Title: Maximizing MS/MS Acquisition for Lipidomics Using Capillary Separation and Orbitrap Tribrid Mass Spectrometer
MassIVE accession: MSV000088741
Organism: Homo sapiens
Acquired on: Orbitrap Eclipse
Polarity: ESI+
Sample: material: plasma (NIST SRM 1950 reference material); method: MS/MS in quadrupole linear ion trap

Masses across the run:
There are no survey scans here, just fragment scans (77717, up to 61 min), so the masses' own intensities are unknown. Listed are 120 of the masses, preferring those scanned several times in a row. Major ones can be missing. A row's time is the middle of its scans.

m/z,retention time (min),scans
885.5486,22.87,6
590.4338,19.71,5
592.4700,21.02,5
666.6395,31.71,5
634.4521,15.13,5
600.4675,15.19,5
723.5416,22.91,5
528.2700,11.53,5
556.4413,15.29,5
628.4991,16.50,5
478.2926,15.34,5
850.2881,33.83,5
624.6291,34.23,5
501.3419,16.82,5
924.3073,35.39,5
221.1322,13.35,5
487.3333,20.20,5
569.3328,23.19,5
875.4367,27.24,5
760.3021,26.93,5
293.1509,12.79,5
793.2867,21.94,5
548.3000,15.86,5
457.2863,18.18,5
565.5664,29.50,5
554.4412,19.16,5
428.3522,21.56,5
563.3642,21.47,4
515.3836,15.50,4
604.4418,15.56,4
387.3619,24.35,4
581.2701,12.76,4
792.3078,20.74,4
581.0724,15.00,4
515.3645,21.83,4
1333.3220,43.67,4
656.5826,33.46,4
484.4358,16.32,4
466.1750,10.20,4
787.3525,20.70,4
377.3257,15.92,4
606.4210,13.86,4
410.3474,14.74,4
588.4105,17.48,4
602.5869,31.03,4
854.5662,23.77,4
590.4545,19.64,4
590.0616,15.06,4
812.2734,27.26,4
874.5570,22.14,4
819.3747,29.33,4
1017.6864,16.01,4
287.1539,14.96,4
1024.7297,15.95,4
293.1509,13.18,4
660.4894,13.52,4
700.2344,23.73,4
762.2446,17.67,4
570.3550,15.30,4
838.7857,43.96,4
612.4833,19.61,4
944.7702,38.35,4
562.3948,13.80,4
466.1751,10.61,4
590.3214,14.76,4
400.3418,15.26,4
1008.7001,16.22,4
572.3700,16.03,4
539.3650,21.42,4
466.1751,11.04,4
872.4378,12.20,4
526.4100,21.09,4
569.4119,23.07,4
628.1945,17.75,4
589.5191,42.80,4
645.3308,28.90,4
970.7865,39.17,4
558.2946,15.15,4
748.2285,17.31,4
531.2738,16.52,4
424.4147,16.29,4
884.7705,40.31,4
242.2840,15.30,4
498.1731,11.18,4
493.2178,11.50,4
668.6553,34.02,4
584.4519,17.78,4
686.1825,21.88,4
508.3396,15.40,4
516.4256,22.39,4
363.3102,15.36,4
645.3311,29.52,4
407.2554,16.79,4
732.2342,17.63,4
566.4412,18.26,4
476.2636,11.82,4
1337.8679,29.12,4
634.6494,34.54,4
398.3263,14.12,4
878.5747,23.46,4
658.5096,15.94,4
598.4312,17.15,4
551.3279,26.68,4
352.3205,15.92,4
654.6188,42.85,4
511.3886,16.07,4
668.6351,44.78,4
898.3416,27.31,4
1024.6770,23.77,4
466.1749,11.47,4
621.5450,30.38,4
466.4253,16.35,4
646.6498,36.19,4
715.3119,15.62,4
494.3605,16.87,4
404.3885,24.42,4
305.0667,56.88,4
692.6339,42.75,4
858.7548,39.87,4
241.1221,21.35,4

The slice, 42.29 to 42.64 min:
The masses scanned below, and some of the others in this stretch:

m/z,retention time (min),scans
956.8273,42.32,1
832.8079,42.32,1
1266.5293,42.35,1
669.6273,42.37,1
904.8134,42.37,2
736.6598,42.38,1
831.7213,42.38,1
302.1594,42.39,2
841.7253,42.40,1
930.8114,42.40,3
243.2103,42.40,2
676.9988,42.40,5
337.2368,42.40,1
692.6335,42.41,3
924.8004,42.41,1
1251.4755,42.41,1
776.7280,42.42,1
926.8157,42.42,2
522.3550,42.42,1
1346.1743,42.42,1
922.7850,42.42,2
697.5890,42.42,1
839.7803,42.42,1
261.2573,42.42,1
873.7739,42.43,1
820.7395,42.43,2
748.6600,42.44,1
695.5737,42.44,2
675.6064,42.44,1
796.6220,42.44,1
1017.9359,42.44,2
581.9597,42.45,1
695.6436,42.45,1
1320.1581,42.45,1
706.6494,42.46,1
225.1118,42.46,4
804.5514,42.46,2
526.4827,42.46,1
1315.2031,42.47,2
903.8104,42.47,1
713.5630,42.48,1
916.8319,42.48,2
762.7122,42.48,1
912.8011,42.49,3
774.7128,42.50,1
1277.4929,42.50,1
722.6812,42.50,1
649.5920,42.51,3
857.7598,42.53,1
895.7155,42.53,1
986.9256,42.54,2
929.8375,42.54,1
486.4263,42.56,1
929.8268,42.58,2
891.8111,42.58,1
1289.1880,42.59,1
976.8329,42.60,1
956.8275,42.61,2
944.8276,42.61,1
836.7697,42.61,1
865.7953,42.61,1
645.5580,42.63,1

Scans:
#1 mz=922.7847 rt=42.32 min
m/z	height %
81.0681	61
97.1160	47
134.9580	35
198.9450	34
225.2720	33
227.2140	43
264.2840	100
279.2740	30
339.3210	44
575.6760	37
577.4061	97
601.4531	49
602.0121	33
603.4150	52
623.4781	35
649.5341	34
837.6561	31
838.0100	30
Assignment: Ion formula probably C59H104NO6+. Much of the strong signal is not assigned to this ion.

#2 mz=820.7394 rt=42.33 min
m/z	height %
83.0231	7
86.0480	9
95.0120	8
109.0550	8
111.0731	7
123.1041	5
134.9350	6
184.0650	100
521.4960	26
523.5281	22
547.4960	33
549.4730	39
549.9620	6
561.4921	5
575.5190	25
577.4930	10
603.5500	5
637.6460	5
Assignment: Ion formula probably C51H98NO6+.

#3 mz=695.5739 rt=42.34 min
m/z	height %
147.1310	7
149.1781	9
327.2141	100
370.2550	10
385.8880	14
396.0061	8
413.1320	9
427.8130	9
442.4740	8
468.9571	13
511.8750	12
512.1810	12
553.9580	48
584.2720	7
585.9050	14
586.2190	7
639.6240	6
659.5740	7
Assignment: Ion formula C47H76NaO2+; adduct and structure open. Another ion of the same compound would help confirm this.

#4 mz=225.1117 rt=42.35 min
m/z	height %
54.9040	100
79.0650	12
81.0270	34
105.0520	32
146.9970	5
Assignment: Ion formula probably C12H17O4+. A better scan would help confirm this. Much of the strong signal is not assigned to this ion.

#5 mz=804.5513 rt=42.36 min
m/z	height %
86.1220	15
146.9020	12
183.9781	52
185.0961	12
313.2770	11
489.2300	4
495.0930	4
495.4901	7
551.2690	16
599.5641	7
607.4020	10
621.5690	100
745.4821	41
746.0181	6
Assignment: Ion formula probably C44H80NNaO8P+.

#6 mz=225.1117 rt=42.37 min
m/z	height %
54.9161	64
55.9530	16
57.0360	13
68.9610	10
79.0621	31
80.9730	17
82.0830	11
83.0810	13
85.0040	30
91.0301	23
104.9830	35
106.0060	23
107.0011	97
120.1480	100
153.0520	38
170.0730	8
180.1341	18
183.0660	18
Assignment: Ion formula probably C12H17O4+. A better scan would help confirm this. Much of the strong signal is not assigned to this ion.

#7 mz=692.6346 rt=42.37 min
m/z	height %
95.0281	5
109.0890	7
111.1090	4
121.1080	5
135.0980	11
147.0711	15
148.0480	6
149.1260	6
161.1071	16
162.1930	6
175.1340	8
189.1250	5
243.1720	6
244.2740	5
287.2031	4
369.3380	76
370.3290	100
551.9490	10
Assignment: Ion formula C47H82NO2+; adduct and structure open. A better scan would help confirm this. Much of the strong signal is not assigned to this ion.

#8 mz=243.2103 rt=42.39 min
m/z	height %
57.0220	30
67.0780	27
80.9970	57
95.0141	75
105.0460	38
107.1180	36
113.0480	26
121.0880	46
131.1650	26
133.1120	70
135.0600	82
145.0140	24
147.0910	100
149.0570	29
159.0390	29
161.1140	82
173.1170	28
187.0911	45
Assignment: Ion formula probably C18H27+. A better scan would help confirm this. Much of the strong signal is not assigned to this ion.

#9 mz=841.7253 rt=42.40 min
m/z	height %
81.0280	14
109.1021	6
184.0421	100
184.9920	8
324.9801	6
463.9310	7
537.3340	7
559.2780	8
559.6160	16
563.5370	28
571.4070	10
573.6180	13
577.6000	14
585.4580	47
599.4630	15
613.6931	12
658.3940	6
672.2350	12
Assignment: Ion formula C52H98NaO6+; adduct and structure open. Another ion of the same compound would help confirm this.

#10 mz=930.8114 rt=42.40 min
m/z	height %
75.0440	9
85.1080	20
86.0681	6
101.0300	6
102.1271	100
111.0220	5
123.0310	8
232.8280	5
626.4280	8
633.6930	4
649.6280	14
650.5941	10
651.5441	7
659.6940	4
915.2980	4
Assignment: No formula scored well. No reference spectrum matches.

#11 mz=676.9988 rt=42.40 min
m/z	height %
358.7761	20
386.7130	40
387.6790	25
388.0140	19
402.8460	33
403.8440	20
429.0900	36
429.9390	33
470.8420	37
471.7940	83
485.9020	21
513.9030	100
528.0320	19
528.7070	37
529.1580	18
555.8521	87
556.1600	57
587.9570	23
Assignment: Reads as inorganic or metal-containing ion. Confidence 0.65.

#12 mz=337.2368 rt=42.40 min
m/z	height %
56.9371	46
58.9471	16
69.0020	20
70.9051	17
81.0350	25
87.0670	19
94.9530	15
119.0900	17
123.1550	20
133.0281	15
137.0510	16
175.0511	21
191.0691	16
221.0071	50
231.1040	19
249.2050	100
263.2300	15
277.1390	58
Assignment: Ion formula probably C20H33O4+. Much of the strong signal is not assigned to this ion.

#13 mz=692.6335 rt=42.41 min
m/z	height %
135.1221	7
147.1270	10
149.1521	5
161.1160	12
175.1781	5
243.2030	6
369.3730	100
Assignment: Likely formula C47H78O2 ([M+NH4]+, ion C47H82NO2+). Confidence 0.92. Likely class: Steroids and steroid derivatives. A better scan would help confirm this.
Assigned peaks:
- 369.3730 C24H49O2+

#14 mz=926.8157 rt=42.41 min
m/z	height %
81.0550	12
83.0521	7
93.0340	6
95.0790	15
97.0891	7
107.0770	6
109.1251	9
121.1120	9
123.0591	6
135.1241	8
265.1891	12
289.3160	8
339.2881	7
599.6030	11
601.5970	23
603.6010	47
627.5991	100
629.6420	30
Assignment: Ion formula probably C59H108NO6+.

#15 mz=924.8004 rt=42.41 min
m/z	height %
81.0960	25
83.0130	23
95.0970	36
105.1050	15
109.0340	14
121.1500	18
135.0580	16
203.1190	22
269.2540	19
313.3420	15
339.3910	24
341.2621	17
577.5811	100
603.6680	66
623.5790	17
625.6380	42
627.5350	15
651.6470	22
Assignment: Ion formula probably C59H106NO6+.

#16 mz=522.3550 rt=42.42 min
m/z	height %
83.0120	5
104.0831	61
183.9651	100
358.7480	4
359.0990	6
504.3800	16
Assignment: Ion formula probably C26H53NO7P+. A better scan would help confirm this.

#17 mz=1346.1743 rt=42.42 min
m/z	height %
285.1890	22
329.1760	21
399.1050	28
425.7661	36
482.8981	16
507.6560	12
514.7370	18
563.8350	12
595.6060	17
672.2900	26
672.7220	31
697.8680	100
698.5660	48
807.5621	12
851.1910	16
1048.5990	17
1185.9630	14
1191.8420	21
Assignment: Ion formula probably C94H153O4+. Another ion of the same compound would help confirm this. Much of the strong signal is not assigned to this ion.

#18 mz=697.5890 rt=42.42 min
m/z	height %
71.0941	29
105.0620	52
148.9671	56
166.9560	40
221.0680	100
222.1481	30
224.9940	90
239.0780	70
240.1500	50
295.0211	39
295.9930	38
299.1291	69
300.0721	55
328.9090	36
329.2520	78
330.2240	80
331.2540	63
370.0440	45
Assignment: Comes out with scan 13, and together they fit one molecule, C47H78O2, as [M+NH4]+ there and [M+Na]+ here. That would make the ion C47H78NaO2+.

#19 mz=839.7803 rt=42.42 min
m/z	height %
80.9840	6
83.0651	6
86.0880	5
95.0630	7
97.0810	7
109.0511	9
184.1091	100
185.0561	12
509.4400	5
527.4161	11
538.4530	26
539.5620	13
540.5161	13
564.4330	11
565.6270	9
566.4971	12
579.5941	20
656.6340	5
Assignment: Ion formula probably C51H103N2O6+. Another ion of the same compound would help confirm this. Confidence 0.77.
Assigned peaks:
- 185.0561 C7H9N2O4+
- 565.6270 C39H81O+

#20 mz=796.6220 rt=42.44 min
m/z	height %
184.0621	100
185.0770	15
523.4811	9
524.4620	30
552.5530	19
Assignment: Ion formula probably C46H87NO7P+.

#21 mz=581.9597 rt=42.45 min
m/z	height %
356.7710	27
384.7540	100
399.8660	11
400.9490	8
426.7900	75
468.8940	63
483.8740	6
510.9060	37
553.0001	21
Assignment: Reads as inorganic or metal-containing ion. Confidence 0.65.

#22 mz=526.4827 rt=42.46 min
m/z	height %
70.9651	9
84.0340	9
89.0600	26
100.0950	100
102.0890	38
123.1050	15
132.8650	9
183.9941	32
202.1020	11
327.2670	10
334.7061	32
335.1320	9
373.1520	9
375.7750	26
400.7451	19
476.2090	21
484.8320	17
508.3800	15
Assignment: Ion formula probably C32H64NO4+. Much of the strong signal is not assigned to this ion.

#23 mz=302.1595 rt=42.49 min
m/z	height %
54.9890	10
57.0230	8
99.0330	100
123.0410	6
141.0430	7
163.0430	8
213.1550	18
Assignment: Ion formula C14H24NO6+; adduct and structure open. A better scan would help confirm this. Much of the strong signal is not assigned to this ion.

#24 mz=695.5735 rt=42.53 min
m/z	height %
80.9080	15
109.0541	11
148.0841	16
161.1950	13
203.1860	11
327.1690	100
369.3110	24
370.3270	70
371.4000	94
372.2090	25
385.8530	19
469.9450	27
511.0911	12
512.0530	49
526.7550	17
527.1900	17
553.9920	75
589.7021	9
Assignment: Ion formula probably C47H76NaO2+. Another ion of the same compound would help confirm this.

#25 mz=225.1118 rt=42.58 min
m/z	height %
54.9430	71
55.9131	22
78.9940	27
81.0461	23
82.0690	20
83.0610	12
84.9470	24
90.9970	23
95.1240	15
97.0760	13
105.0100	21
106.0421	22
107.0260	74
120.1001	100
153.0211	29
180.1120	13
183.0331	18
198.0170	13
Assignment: Ion formula C12H17O4+; adduct and structure open. A better scan would help confirm this. Much of the strong signal is not assigned to this ion.

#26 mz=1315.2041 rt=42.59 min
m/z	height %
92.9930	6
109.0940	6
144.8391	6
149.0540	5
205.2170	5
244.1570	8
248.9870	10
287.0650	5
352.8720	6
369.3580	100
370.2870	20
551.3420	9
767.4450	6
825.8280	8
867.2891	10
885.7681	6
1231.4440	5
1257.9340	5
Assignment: Likely the lipid CE 18:2 (C45H76O2, [2M+NH4]+). Another ion of the same compound would help confirm this. Confidence 0.84.
Assigned peaks:
- 885.7681 C60H101O4+

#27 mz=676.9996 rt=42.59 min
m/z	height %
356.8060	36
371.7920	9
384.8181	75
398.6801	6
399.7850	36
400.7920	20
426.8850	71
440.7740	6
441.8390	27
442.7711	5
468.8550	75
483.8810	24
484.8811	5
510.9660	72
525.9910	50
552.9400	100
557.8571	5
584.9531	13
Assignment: Reads as inorganic or metal-containing ion. Confidence 0.65.

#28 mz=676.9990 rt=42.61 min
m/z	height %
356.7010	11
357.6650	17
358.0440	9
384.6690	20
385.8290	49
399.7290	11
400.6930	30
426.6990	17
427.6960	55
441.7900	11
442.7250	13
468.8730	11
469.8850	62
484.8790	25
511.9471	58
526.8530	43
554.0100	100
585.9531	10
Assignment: Reads as inorganic or metal-containing ion. Confidence 0.65.

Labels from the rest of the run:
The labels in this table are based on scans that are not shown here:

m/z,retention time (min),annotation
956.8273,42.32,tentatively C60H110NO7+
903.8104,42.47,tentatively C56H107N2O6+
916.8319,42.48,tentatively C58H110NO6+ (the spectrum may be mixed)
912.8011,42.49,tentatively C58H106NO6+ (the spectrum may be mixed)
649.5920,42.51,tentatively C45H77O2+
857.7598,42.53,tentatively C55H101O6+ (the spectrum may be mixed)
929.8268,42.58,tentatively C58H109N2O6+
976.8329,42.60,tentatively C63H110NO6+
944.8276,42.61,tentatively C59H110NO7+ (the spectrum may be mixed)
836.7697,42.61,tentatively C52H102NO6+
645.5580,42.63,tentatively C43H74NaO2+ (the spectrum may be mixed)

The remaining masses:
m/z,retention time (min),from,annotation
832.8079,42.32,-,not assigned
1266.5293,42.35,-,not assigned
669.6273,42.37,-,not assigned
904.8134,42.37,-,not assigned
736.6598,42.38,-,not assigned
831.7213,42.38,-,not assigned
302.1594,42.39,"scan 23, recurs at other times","probably C14H24NO6+ (the spectrum may be mixed) (perhaps background, or a peak's tail)"
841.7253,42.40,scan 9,probably C52H98NaO6+
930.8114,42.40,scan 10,not assigned
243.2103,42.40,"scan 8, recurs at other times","tentatively C18H27+ (the spectrum may be mixed) (perhaps background, or a peak's tail)"
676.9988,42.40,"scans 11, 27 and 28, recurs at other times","probably an inorganic or metal-containing ion (perhaps background, or a peak's tail)"
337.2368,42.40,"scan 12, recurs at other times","tentatively C20H33O4+ (the spectrum may be mixed) (perhaps background, or a peak's tail)"
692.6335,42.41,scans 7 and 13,probably C47H78O2 [M+NH4]+
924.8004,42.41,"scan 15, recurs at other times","tentatively C59H106NO6+ (perhaps background, or a peak's tail)"
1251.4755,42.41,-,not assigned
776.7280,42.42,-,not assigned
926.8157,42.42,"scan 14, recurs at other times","tentatively C59H108NO6+ (perhaps background, or a peak's tail)"
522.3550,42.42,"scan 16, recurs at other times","tentatively C26H53NO7P+ (perhaps background, or a peak's tail)"
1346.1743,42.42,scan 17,tentatively C94H153O4+ (the spectrum may be mixed)
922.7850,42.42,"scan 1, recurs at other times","tentatively C59H104NO6+ (the spectrum may be mixed) (perhaps background, or a peak's tail)"
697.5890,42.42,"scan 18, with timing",probably [M+Na]+ of the molecule that gives 692.6335 (C47H78O2)
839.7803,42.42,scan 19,tentatively C51H103N2O6+
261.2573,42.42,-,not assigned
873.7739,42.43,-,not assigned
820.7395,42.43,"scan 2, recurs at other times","tentatively C51H98NO6+ (perhaps background, or a peak's tail)"
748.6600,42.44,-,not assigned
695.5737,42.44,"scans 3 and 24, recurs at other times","probably C47H76NaO2+ (perhaps background, or a peak's tail)"
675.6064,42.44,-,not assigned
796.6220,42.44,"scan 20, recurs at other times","tentatively C46H87NO7P+ (perhaps background, or a peak's tail)"
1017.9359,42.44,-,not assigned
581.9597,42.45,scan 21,probably an inorganic or metal-containing ion
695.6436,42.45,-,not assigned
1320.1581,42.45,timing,probably [2M+Na]+ of the molecule that gives 1315.2031 (likely CE 18:2)
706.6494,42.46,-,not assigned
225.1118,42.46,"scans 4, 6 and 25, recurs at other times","tentatively C12H17O4+ (the spectrum may be mixed) (perhaps background, or a peak's tail)"
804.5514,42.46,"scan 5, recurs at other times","tentatively C44H80NNaO8P+ (perhaps background, or a peak's tail)"
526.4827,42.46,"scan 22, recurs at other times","tentatively C32H64NO4+ (the spectrum may be mixed) (perhaps background, or a peak's tail)"
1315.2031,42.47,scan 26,"likely CE 18:2, C45H76O2 [2M+NH4]+"
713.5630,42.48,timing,probably [M+K]+ of the molecule that gives 692.6335 (C47H78O2)
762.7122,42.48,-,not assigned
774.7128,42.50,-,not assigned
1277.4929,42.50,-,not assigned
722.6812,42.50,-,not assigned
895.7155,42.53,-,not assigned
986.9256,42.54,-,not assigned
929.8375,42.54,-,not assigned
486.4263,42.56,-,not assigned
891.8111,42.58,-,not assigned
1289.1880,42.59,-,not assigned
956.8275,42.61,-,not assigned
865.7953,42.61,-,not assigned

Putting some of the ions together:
- At 42.41 min, 3 masses probably come from one molecule, C47H78O2: 692.6335 [M+NH4]+, 697.5890 [M+Na]+ and 713.5630 [M+K]+.
- At 42.47 min, 2 masses probably come from one molecule, likely CE 18:2 (C45H76O2): 1315.2031 [2M+NH4]+ and 1320.1581 [2M+Na]+.